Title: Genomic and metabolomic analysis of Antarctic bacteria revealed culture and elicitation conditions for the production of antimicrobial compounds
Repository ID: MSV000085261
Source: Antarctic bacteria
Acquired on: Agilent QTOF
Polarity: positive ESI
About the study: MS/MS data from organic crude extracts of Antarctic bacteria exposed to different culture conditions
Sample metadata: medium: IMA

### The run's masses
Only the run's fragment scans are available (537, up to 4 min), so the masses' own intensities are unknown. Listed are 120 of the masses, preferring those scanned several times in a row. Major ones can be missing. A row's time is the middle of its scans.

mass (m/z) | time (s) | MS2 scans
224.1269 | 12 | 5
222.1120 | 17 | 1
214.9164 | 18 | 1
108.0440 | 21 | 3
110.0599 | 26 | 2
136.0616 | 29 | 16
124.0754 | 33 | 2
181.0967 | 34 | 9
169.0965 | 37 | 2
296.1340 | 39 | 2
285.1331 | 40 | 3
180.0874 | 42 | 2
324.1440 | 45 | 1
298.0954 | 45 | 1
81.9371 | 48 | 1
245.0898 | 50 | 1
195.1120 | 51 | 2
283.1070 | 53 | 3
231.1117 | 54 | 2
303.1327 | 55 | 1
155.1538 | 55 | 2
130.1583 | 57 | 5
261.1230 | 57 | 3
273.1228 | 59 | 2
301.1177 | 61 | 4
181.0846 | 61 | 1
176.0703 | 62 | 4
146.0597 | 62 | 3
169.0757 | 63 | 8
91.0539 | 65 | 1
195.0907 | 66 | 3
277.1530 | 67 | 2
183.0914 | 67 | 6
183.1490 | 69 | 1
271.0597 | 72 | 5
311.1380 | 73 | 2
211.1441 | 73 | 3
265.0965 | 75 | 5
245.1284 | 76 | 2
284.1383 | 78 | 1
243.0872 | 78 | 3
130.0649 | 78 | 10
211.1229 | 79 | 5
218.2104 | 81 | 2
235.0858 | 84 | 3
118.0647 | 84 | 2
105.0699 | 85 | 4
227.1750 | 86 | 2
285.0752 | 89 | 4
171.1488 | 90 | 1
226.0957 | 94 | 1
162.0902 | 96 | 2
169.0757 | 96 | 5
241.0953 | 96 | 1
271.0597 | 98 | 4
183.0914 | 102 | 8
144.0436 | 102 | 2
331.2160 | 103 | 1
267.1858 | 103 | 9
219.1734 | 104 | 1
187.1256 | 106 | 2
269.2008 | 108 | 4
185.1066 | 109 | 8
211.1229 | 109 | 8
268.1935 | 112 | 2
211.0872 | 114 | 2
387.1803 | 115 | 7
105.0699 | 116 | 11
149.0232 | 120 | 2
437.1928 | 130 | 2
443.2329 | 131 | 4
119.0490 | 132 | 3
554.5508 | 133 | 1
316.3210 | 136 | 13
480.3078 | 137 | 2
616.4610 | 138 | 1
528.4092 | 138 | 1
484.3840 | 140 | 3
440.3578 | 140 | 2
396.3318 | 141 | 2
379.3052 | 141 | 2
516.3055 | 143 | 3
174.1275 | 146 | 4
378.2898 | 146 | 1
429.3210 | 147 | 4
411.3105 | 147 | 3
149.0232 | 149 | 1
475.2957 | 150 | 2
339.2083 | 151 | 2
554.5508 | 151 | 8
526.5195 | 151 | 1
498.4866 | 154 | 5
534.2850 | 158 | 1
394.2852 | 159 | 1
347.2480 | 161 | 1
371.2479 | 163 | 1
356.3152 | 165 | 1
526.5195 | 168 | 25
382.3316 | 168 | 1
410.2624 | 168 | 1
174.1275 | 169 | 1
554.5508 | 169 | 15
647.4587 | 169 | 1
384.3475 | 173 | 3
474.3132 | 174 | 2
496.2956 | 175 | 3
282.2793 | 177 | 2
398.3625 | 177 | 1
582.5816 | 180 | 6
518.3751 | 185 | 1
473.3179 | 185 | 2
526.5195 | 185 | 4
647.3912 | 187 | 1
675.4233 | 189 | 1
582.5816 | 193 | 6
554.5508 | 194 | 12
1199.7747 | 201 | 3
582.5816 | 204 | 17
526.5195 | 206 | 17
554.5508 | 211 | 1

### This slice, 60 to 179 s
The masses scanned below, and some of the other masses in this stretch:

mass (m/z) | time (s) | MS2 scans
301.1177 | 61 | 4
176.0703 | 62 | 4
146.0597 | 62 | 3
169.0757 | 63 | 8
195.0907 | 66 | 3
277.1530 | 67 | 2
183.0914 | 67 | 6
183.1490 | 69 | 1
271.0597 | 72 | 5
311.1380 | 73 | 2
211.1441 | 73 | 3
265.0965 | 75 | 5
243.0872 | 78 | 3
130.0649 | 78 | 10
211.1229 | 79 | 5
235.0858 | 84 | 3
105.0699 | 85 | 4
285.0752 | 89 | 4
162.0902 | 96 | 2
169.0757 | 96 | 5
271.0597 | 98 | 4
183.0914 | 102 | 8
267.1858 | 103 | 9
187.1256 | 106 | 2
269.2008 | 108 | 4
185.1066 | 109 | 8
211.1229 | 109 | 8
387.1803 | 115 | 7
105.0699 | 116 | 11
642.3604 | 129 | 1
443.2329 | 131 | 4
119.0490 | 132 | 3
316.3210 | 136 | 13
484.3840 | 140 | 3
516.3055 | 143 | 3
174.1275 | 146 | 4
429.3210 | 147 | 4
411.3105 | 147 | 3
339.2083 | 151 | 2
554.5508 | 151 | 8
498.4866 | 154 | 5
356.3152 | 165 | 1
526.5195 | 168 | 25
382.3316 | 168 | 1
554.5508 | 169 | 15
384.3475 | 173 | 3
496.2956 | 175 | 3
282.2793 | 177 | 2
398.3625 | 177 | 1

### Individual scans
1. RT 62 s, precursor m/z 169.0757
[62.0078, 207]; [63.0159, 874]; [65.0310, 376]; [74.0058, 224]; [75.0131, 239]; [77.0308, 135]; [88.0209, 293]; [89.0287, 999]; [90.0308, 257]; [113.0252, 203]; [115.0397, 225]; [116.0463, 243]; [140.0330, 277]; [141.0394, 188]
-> The ion is C11H9N2+. This scan alone may not settle the call. Much of the strong signal is not assigned to this ion.

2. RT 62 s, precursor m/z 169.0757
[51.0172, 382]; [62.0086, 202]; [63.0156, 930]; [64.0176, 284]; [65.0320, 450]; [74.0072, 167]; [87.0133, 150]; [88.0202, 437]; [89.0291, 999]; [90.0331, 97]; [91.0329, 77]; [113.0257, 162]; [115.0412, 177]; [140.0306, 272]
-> The ion is C11H9N2+. This scan alone may not settle the call. Much of the strong signal is not assigned to this ion.

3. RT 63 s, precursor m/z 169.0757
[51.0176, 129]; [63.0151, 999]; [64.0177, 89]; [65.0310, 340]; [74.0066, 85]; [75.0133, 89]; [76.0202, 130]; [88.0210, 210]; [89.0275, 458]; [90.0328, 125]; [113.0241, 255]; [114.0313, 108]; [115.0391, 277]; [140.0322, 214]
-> The ion is C11H9N2+. This scan alone may not settle the call. Much of the strong signal is not assigned to this ion.

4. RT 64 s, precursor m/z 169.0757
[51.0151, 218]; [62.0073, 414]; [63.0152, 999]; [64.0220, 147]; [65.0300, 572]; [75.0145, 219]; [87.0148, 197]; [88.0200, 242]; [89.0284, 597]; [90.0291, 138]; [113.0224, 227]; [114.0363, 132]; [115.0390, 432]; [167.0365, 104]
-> The ion is C11H9N2+. This scan alone may not settle the call. Much of the strong signal is not assigned to this ion.

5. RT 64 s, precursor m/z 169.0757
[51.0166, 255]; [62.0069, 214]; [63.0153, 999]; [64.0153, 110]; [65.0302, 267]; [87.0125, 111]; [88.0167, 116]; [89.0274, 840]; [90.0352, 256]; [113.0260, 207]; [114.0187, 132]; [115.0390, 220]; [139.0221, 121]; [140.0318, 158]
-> The ion is C11H9N2+. This scan alone may not settle the call. Much of the strong signal is not assigned to this ion.

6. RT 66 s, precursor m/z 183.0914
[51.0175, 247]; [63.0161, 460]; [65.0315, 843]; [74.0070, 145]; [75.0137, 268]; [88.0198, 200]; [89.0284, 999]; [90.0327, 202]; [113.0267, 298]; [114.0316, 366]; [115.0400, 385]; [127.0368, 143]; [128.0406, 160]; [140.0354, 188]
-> Ion formula probably C12H11N2+. This scan alone may not settle the call. Much of the strong signal is not assigned to this ion.

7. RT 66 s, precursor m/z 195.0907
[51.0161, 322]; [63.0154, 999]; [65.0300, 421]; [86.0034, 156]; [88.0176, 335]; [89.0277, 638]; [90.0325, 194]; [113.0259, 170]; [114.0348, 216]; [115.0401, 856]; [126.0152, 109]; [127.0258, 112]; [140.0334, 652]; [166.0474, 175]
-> The ion is C13H11N2+. This scan alone may not settle the call. Much of the strong signal is not assigned to this ion.

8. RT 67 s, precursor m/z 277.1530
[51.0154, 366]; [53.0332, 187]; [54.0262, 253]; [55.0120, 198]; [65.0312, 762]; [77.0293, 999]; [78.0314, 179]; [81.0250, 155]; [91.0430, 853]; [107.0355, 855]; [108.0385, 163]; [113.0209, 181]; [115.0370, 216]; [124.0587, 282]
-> The ion is C15H21N2O3+. This scan alone may not settle the call. Much of the strong signal is not assigned to this ion.

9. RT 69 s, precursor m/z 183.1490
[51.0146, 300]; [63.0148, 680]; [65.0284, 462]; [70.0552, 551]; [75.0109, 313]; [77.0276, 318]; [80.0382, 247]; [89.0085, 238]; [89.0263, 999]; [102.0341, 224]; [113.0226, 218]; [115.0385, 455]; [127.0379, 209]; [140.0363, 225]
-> Ion formula probably C10H19N2O+. This scan alone may not settle the call. Much of the strong signal is not assigned to this ion.

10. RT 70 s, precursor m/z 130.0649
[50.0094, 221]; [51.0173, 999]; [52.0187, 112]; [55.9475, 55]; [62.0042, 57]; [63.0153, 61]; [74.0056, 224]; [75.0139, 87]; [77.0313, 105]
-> Ion formula probably C9H8N+. Much of the strong signal is not assigned to this ion.

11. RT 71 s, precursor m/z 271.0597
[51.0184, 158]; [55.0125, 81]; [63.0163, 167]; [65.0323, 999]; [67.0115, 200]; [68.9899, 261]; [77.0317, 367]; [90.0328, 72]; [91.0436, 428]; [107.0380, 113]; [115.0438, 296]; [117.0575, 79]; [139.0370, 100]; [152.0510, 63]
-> The ion is C15H11O5+. This scan alone may not settle the call. Much of the strong signal is not assigned to this ion.

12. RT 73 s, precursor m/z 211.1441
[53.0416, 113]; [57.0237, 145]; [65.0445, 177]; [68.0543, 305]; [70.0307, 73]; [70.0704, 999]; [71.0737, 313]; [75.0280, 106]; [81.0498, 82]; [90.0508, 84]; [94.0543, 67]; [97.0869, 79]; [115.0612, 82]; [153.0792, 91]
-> The ion is C11H19N2O2+. This scan alone may not settle the call. Much of the strong signal is not assigned to this ion.

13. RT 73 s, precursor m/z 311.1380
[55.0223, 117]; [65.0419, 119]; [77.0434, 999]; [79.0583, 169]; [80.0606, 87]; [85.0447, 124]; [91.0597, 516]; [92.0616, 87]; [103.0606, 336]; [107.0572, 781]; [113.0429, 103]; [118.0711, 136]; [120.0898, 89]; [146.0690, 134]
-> The ion is C18H19N2O3+. This scan alone may not settle the call. Much of the strong signal is not assigned to this ion.

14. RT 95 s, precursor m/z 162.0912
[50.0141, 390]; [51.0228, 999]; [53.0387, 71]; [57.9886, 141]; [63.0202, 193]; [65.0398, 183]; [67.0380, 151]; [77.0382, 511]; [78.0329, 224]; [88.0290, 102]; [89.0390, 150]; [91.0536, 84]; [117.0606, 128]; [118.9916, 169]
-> Likely formula C10H11NO ([M+H]+, ion C10H12NO+).
Annotated peaks: 51.0228 C4H3+; 53.0387 C4H5+; 65.0398 C5H5+; 77.0382 C6H5+; 78.0329 C5H4N+; 89.0390 C7H5+; 91.0536 C7H7+

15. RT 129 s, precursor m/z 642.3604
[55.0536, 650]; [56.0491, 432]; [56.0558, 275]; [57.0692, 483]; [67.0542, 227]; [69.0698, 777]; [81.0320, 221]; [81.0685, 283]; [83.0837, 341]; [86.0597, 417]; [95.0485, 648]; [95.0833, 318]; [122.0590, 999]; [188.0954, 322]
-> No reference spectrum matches. Formula: undetermined. By mass alone: 86.0597 C4H8NO+, 83.0837 C6H11+, 69.0698 C5H9+, 67.0542 C5H7+, 57.0692 C4H9+, 56.0491 C3H6N+, 55.0536 C4H7+.

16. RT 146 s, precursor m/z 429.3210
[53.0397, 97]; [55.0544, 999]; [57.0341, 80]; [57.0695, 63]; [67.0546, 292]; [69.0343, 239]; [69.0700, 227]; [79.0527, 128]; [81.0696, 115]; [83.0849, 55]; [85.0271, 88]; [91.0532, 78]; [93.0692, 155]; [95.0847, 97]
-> Likely formula C24H44O6 ([M+H]+, ion C24H45O6+). Class: Fatty Acyls.
Structure candidates for C24H44O6 [M+H]+, most likely first: Sorbitan monooleate, CCCCCCCCC=CCCCCCCCC(=O)OCC(O)C1OCC(O)C1O: 40%; CCCCCCCCC=CCCCCCCCC(=O)OC(CO)C1OCC(O)C1O: 10%; not listed: 50%
Annotated peaks: 53.0397 C4H5+; 55.0544 C4H7+; 57.0341 C3H5O+; 57.0695 C4H9+; 67.0546 C5H7+; 69.0343 C4H5O+; 69.0700 C5H9+; 79.0527 C6H7+; 81.0696 C6H9+; 83.0849 C6H11+; 85.0271 C4H5O2+; 91.0532 C7H7+; 93.0692 C7H9+; 95.0847 C7H11+

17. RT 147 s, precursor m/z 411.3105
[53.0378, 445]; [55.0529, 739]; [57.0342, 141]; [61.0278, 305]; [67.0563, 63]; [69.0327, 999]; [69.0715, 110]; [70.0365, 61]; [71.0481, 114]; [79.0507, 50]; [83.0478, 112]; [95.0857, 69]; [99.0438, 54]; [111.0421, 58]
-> Appears at about the same time as scan 16, and together they fit one molecule, C24H44O6, as [M+H]+ there and [M+H-H2O]+ here. The ion is then C24H43O5+.
Annotated peaks: 53.0378 C4H5+; 55.0529 C4H7+; 57.0342 C3H5O+; 61.0278 C2H5O2+; 69.0327 C4H5O+; 71.0481 C4H7O+; 83.0478 C5H7O+; 95.0857 C7H11+; 99.0438 C5H7O2+; 111.0421 C6H7O2+

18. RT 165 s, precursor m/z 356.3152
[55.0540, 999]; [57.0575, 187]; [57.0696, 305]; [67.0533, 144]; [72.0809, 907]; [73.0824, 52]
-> Likely formula C21H41NO3 ([M+H]+, ion C21H42NO3+).
Annotated peaks: 55.0540 C4H7+; 57.0696 C4H9+; 67.0533 C5H7+; 72.0809 C4H10N+

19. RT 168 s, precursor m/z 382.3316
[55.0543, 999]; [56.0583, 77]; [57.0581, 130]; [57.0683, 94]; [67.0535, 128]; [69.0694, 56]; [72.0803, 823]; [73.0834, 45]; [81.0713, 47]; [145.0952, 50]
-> Likely formula C23H43NO3 ([M+H]+, ion C23H44NO3+). Class: Carboxylic acids and derivatives.
Annotated peaks: 55.0543 C4H7+; 57.0683 C4H9+; 67.0535 C5H7+; 69.0694 C5H9+; 72.0803 C4H10N+; 81.0713 C6H9+

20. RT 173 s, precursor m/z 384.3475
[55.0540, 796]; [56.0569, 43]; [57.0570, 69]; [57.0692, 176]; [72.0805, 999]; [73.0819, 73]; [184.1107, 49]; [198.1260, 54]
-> Likely formula C23H45NO3 ([M+H]+, ion C23H46NO3+).
Annotated peaks: 55.0540 C4H7+; 57.0692 C4H9+; 72.0805 C4H10N+

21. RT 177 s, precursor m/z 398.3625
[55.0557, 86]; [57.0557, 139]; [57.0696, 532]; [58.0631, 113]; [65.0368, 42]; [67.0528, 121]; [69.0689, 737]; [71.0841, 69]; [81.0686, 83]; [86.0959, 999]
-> Likely formula C24H47NO3 ([M+H]+, ion C24H48NO3+).
Structure candidates for C24H47NO3 [M+H]+, most likely first: 3-methyl-2-(octadecanoylamino)pentanoic acid, CCCCCCCCCCCCCCCCCC(=O)NC(C(=O)O)C(C)CC: 23%; not listed: 77%
Annotated peaks: 55.0557 C4H7+; 57.0696 C4H9+; 65.0368 C5H5+; 67.0528 C5H7+; 69.0689 C5H9+; 71.0841 C5H11+; 81.0686 C6H9+; 86.0959 C5H12N+

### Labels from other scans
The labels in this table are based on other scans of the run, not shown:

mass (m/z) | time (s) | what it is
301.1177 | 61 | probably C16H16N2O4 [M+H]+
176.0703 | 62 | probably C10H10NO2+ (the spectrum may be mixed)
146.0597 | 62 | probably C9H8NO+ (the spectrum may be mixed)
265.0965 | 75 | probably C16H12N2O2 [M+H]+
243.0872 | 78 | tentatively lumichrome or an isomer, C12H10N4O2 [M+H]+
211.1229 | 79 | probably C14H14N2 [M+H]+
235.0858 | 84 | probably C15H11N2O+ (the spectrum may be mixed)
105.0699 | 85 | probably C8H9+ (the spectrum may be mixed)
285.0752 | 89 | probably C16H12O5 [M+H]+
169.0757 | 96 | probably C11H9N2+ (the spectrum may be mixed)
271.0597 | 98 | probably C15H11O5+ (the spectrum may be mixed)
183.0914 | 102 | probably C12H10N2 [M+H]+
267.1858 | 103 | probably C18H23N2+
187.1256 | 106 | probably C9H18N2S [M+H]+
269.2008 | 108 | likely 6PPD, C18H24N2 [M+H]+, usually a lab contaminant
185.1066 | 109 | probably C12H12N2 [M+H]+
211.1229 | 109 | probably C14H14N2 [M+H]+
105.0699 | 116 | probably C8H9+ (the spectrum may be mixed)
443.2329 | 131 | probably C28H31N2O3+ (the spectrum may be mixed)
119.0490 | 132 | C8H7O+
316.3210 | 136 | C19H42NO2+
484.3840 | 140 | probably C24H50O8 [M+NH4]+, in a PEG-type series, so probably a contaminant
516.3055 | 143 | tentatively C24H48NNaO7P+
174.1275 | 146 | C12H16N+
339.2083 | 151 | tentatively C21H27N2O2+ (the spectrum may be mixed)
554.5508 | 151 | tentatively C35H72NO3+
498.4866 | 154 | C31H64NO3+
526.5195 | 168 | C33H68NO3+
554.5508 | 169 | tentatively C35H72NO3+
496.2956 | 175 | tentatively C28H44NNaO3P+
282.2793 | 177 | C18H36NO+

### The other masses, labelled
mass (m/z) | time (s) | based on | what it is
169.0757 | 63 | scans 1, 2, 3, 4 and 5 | probably C11H9N2+ (the spectrum may be mixed)
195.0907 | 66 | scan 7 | probably C13H11N2+ (the spectrum may be mixed)
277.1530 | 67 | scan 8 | probably C15H21N2O3+ (the spectrum may be mixed)
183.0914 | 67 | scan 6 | tentatively C12H11N2+ (the spectrum may be mixed)
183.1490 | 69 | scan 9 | tentatively C10H19N2O+ (the spectrum may be mixed)
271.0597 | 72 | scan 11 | probably C15H11O5+ (the spectrum may be mixed)
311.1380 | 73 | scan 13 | probably C18H19N2O3+ (the spectrum may be mixed)
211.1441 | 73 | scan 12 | probably C11H19N2O2+ (the spectrum may be mixed)
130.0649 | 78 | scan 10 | tentatively C9H8N+ (the spectrum may be mixed)
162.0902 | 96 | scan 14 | probably C10H11NO [M+H]+
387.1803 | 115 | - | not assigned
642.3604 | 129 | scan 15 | not assigned
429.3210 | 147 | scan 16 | probably C24H44O6 [M+H]+
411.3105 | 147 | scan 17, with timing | probably [M+H-H2O]+ of the molecule that gives 429.3210 (C24H44O6)
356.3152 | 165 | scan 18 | probably C21H41NO3 [M+H]+
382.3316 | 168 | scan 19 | probably C23H43NO3 [M+H]+
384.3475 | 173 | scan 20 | probably C23H45NO3 [M+H]+
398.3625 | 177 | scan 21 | probably C24H47NO3 [M+H]+

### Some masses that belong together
- At 147 s, 2 masses probably come from one molecule, C24H44O6: 429.3210 [M+H]+ and 411.3105 [M+H-H2O]+.